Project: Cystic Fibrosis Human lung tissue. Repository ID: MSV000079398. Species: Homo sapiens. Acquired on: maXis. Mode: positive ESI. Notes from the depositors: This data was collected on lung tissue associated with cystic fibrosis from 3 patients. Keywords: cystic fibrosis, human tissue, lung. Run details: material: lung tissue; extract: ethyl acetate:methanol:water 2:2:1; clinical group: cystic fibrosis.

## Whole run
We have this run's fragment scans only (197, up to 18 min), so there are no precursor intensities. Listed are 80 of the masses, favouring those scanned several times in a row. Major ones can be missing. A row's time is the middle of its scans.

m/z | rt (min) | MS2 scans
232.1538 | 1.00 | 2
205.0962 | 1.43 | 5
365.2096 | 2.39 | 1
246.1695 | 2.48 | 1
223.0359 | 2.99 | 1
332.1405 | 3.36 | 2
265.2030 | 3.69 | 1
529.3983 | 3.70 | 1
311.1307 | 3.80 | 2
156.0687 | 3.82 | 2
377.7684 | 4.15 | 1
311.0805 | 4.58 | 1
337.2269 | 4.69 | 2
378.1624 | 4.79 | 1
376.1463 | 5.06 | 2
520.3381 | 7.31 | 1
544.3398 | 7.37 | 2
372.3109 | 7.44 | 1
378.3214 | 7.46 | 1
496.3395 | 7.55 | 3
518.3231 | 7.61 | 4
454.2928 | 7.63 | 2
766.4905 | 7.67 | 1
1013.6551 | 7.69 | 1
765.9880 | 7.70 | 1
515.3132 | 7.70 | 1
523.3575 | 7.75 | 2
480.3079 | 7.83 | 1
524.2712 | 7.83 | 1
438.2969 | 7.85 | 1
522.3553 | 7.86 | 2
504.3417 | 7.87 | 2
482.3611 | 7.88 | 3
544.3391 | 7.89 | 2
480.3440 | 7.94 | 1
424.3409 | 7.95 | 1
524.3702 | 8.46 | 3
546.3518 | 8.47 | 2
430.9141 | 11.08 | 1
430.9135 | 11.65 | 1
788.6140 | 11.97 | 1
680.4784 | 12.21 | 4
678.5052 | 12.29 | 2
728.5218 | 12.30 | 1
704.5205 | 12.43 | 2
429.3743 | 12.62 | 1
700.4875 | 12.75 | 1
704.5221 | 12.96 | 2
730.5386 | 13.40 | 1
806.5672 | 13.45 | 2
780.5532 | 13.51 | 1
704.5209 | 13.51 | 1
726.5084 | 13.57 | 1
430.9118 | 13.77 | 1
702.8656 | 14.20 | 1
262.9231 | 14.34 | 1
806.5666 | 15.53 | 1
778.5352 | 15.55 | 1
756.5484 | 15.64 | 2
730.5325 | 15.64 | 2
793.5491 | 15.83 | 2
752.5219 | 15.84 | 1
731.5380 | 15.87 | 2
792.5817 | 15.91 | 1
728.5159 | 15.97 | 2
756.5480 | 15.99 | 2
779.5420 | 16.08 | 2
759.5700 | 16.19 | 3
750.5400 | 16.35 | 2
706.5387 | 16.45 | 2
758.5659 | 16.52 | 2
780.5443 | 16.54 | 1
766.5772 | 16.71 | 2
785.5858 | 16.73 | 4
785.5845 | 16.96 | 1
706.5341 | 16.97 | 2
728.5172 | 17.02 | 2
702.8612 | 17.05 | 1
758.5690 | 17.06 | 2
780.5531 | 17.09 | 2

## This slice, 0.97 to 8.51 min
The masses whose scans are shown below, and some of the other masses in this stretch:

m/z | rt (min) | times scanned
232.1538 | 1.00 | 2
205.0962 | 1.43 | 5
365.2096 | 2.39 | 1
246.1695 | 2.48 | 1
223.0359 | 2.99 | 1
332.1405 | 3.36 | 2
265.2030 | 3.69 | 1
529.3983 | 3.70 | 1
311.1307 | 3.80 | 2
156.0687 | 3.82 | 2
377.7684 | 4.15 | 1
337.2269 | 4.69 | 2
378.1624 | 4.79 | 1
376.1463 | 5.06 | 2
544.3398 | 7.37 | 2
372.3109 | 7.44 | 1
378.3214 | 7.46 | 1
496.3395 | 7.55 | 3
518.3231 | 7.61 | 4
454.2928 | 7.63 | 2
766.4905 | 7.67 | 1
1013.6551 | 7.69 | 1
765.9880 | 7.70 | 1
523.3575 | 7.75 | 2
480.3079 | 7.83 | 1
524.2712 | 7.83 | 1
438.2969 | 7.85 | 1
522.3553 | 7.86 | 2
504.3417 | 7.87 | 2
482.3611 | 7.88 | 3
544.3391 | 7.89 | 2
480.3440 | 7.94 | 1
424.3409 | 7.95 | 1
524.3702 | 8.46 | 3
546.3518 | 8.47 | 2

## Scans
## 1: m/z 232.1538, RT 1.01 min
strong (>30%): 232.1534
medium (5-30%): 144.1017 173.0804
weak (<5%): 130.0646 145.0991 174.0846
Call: Composition C11H22NO4+; not identified further. (p = 1.00).
Fragment ions:
- 130.0646: C9H8N+
- 144.1017: C7H14NO2+ (loss of C4H8O2)
- 173.0804: C8H13O4+ (loss of C3H9N)
- 232.1534: C11H22NO4+ (precursor)

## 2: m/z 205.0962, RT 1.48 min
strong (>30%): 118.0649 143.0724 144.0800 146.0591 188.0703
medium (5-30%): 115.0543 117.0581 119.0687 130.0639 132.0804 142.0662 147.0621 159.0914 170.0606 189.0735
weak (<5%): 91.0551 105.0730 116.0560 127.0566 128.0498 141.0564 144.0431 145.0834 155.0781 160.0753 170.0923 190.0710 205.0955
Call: Tryptophan, C11H12N2O2, [M+H]+, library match (level 2). SMILES NC(Cc1c[nH]c2ccccc12)C(=O)O.
Fragment ions:
- 115.0543: C9H7+ (loss of C2H6N2O2)
- 118.0649: C8H8N+ from *c1c[nH]c2ccccc12
- 130.0639: C9H8N+ indolylmethyl (quinolinium)
- 132.0804: C9H10N+ from *Cc1c[nH]c2ccccc12
- 143.0724: C10H9N+•
- 144.0800: C10H10N+ (loss of CH3NO2)
- 146.0591: C9H8NO+ (loss of C2H5NO)
- 159.0914: C10H11N2+ tryptophan immonium
- 170.0606: C11H8NO+ (loss of H2O + NH3)
- 188.0703: C11H10NO2+ (loss of NH3)
- 205.0955: C11H13N2O2+ (precursor)

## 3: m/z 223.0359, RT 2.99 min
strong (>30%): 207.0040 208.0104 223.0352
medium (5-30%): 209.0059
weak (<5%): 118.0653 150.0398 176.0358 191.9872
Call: Formula C10H10N2S2 ([M+H]+), rings plus double bonds: 7. No structure assigned.
Fragment ions:
- 207.0040: C9H7N2S2+ (loss of CH4)
- 208.0104: C9H8N2S2+•
- 223.0352: C10H11N2S2+ (precursor)

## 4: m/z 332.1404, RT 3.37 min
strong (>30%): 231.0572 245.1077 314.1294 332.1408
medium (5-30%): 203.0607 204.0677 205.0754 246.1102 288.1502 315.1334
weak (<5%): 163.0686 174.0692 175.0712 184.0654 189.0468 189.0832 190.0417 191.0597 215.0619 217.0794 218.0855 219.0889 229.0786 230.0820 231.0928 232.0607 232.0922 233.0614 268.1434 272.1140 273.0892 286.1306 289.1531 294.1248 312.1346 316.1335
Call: Likely formula C17H18FN3O3 ([M+H]+, ion C17H19FN3O3+). (p = 0.99). Likely class: Quinolines and derivatives.
Fragment ions:
- 191.0597: C10H8FN2O+
- 230.0820: C13H12NO3+
- 231.0572: C12H8FN2O2+
- 231.0928: C13H12FN2O+
- 288.1502: C16H19FN3O+ (loss of CO2)
- 314.1294: C17H17FN3O2+ (loss of H2O)
- 332.1408: C17H19FN3O3+ (precursor)

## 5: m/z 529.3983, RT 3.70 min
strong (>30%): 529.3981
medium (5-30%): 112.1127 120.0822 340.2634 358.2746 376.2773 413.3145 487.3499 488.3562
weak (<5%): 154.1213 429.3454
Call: C32H53N2O4, seen as [M]+; assigned to Rocuronium, C=CC[N+]1(C2CC3C4CCC5CC(O)C(N6CCOCC6)CC5(C)C4CCC3(C)C2OC(C)=O)CCCC1. (p = 0.91). Likely class: Steroids and steroid derivatives.
Ranked candidates for C32H53N2O4 [M]+:
- Rocuronium, C=CC[N+]1(C2CC3C4CCC5CC(O)C(N6CCOCC6)CC5(C)C4CCC3(C)C2OC(C)=O)CCCC1 (91%)
- none of these (9%)
Fragment ions:
- 112.1127: C7H14N+
- 154.1213: C9H16NO+
- 340.2634: C23H34NO+
- 358.2746: C23H36NO2+
- 413.3145: C26H41N2O2+
- 429.3454: C27H45N2O2+
- 487.3499: C29H47N2O4+ (loss of C3H6)
- 488.3562: C29H48N2O4+•
- 529.3981: C32H53N2O4+ (precursor)

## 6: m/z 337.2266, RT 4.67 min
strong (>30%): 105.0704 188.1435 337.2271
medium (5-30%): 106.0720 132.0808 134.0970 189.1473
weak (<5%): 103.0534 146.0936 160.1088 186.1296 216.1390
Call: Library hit: CCC(=O)N(c1ccccc1)C1CCN(CCc2ccccc2)CC1; C22H28N2O; [M+H]+. Compound class: Organoheterocyclic compounds / Piperidines.
Fragment ions:
- 105.0704: C8H9+ from *CCc1ccccc1
- 132.0808: C9H10N+
- 134.0970: C9H12N+
- 188.1435: C13H18N+ from *C1CCN(CCc2ccccc2)CC1
- 216.1390: C14H18NO+
- 337.2271: C22H29N2O+ (precursor)

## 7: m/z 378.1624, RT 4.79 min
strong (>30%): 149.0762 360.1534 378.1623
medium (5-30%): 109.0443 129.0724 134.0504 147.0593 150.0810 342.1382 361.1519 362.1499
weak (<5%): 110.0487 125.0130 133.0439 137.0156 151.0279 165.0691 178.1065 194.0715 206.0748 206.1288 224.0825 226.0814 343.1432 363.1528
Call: [M+H]+ of Reduced haloperidol (C21H25ClFNO2); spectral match. OC(CCCN1CCC(O)(c2ccc(Cl)cc2)CC1)c1ccc(F)cc1 No standard was run, so an isomer is possible.
Fragment ions:
- 109.0443: C7H6F+ fluorobenzyl
- 133.0439: C9H6F+
- 147.0593: C10H8F+
- 149.0762: C10H10F+
- 165.0691: C13H9+
- 194.0715: C11H13ClN+
- 206.0748: C9H14ClFNO+
- 206.1288: C10H21ClNO+
- 224.0825: C12H15ClNO+ from *CN1CCC(O)(c2ccc(Cl)cc2)CC1
- 342.1382: C21H23ClO2+•
- 360.1534: C21H24ClFNO+ (loss of H2O)
- 378.1623: C21H26ClFNO2+ (precursor)

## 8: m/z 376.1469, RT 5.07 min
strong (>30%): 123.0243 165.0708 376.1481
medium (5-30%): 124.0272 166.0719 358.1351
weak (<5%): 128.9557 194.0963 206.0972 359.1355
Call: Haloperidol, C21H23ClFNO2, [M+H]+, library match (level 2). SMILES O=C(CCCN1CCC(O)(c2ccc(Cl)cc2)CC1)c1ccc(F)cc1. Class: Organic oxygen compounds / Organooxygen compounds.
Fragment ions:
- 123.0243: C7H4FO+ from *C(=O)c1ccc(F)cc1
- 165.0708: C10H10FO+ from *CCCC(=O)c1ccc(F)cc1
- 206.0972: C12H13FNO+
- 358.1351: C21H22ClFNO+ (loss of H2O)
- 376.1481: C21H24ClFNO2+ (precursor)

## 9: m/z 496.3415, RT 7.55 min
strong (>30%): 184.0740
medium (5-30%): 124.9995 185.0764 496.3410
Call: Composition C24H51NO7P+; not identified further. (p = 0.99) Likely class: Glycerophospholipids.

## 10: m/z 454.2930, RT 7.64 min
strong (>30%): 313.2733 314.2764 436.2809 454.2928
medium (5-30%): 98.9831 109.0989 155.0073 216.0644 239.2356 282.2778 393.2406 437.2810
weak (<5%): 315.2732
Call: Level 3: LPE 16:0 | C21H44NO7P | [M+H]+.
Fragment ions:
- 98.9831: H4O4P+
- 239.2356: C16H31O+
- 282.2778: C18H36NO+
- 313.2733: C19H37O3+
- 393.2406: C19H38O6P+ (loss of C2H7NO)
- 436.2809: C21H43NO6P+ (loss of H2O)
- 454.2928: C21H45NO7P+ (precursor)

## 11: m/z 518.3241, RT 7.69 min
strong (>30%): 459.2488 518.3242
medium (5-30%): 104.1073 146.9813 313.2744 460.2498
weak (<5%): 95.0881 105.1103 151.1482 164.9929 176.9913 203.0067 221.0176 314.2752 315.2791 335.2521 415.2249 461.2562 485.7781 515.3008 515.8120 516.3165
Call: [M+Na]+ of C24H50NO7P. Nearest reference: LPC 16:0; the fit is partial. The spectrum gives chain length, not branching or attachment site. Compound class: lysophosphatidylcholine.
Fragment ions:
- 104.1073: C5H14NO+
- 146.9813: C2H5NaO4P+
- 176.9913: C3H7NaO5P+
- 313.2744: C19H37O3+
- 459.2488: C21H41NaO7P+ (loss of C3H9N)
- 518.3242: C24H50NNaO7P+ (precursor)

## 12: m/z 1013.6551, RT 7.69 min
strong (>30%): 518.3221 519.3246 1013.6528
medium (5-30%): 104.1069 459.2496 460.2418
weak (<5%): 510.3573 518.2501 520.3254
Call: Composition C48H100N2NaO14P2+; not identified further. (p = 0.99). Likely class: Glycerophospholipids.
Fragment ions:
- 104.1069: C5H14NO+
- 1013.6528: C48H100N2NaO14P2+ (precursor)

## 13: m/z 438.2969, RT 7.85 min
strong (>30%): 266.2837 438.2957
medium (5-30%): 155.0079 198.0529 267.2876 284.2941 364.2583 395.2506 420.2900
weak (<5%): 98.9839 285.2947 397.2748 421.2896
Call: Likely formula C21H44NO6P ([M+H]+, ion C21H45NO6P+). (p = 0.96).
Fragment ions:
- 98.9839: H4O4P+
- 198.0529: C5H13NO5P+
- 266.2837: C18H36N+
- 284.2941: C18H38NO+
- 364.2583: C18H39NO4P+ (loss of C3H6O2)
- 438.2957: C21H45NO6P+ (precursor)

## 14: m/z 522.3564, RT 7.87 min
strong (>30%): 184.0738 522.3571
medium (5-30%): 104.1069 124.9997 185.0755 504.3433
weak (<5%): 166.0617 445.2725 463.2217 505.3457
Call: Lipid: LPC 18:1 (C26H52NO7P, [M+H]+).
Fragment ions:
- 104.1069: C5H14NO+
- 166.0617: C5H13NO3P+
- 504.3433: C26H51NO6P+ (loss of H2O)
- 522.3571: C26H53NO7P+ (precursor)

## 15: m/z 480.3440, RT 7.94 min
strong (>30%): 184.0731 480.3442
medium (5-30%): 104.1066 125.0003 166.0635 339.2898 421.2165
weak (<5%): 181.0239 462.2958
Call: Likely formula C24H50NO6P ([M+H]+, ion C24H51NO6P+). (p = 0.94). Likely class: Glycerophospholipids.
Fragment ions:
- 104.1066: C5H14NO+
- 339.2898: C21H39O3+
- 480.3442: C24H51NO6P+ (precursor)

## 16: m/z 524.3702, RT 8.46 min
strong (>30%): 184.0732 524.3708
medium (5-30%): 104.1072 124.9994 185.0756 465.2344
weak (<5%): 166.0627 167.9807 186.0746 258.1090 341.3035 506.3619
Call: [M+H]+ of LPC 18:0, C26H54NO7P (rule-based lipid annotation).
Fragment ions:
- 104.1072: C5H14NO+
- 524.3708: C26H55NO7P+ (precursor)

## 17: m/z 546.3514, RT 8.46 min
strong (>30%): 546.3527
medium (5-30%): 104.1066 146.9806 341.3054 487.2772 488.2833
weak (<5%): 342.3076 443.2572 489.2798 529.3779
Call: Elutes with scan 16, and together they fit one molecule, C26H54NO7P, as [M+H]+ there and [M+Na]+ here. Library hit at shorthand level: LPC 18:0 | C26H54NO7P | [M+Na]+. Belongs to lysophosphatidylcholine.
Fragment ions:
- 104.1066: C5H14NO+
- 146.9806: C2H5NaO4P+
- 341.3054: C21H41O3+
- 487.2772: C23H45NaO7P+ (loss of C3H9N)
- 546.3527: C26H54NNaO7P+ (precursor)

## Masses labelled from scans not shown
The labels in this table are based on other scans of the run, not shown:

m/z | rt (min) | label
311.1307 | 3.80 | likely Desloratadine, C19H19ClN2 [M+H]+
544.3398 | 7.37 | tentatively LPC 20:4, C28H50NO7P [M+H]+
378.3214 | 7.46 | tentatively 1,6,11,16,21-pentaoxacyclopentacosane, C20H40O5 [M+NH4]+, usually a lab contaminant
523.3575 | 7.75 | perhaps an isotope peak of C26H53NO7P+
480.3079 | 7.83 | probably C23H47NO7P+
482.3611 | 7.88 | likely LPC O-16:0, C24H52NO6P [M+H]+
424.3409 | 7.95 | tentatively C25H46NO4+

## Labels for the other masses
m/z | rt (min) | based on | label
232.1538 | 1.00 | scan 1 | C11H22NO4+
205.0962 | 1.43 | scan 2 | putatively Tryptophan, C11H12N2O2 [M+H]+
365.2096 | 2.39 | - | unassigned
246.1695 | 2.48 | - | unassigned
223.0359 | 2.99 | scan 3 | probably C10H10N2S2 [M+H]+
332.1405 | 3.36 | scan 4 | probably C17H18FN3O3 [M+H]+
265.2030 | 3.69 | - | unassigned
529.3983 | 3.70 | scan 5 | Rocuronium, C32H53N2O4 [M]+
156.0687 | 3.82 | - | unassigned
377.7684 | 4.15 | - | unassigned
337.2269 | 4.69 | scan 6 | putatively CCC(=O)N(c1ccccc1)C1CCN(CCc2ccccc2)CC1, C22H28N2O [M+H]+
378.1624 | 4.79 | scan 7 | putatively Reduced haloperidol, C21H25ClFNO2 [M+H]+
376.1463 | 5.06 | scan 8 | putatively Haloperidol, C21H23ClFNO2 [M+H]+
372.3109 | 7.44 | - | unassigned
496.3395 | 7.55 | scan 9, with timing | probably [M+H]+ of the molecule that gives 518.3231 (tentatively LPC 16:0 or an isomer)
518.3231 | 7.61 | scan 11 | tentatively LPC 16:0 or an isomer, C24H50NO7P [M+Na]+
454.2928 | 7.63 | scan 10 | LPE 16:0, C21H44NO7P [M+H]+
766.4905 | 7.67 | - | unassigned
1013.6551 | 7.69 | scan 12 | C48H100N2NaO14P2+
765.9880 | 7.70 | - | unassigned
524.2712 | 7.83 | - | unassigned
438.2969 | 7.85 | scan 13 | probably C21H44NO6P [M+H]+
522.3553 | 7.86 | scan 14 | LPC 18:1, C26H52NO7P [M+H]+
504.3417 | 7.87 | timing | probably [M+Na]+ of the molecule that gives 482.3611 (likely LPC O-16:0)
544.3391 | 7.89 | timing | probably [M+Na]+ of the molecule that gives 522.3553 (LPC 18:1)
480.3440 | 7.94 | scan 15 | probably C24H50NO6P [M+H]+
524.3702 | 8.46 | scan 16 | LPC 18:0, C26H54NO7P [M+H]+
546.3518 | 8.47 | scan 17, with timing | probably [M+Na]+ of the molecule that gives 524.3702 (LPC 18:0)

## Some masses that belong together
- At 7.61 min, 2 masses probably come from one molecule, tentatively LPC 16:0 or an isomer (C24H50NO7P): 518.3231 [M+Na]+ and 496.3395 [M+H]+.
- At 7.86 min, 2 masses probably come from one molecule, LPC 18:1 (C26H52NO7P): 522.3553 [M+H]+ and 544.3391 [M+Na]+.
- At 7.88 min, 2 masses probably come from one molecule, likely LPC O-16:0 (C24H52NO6P): 482.3611 [M+H]+ and 504.3417 [M+Na]+.
- At 8.46 min, 2 masses probably come from one molecule, LPC 18:0 (C26H54NO7P): 524.3702 [M+H]+ and 546.3518 [M+Na]+.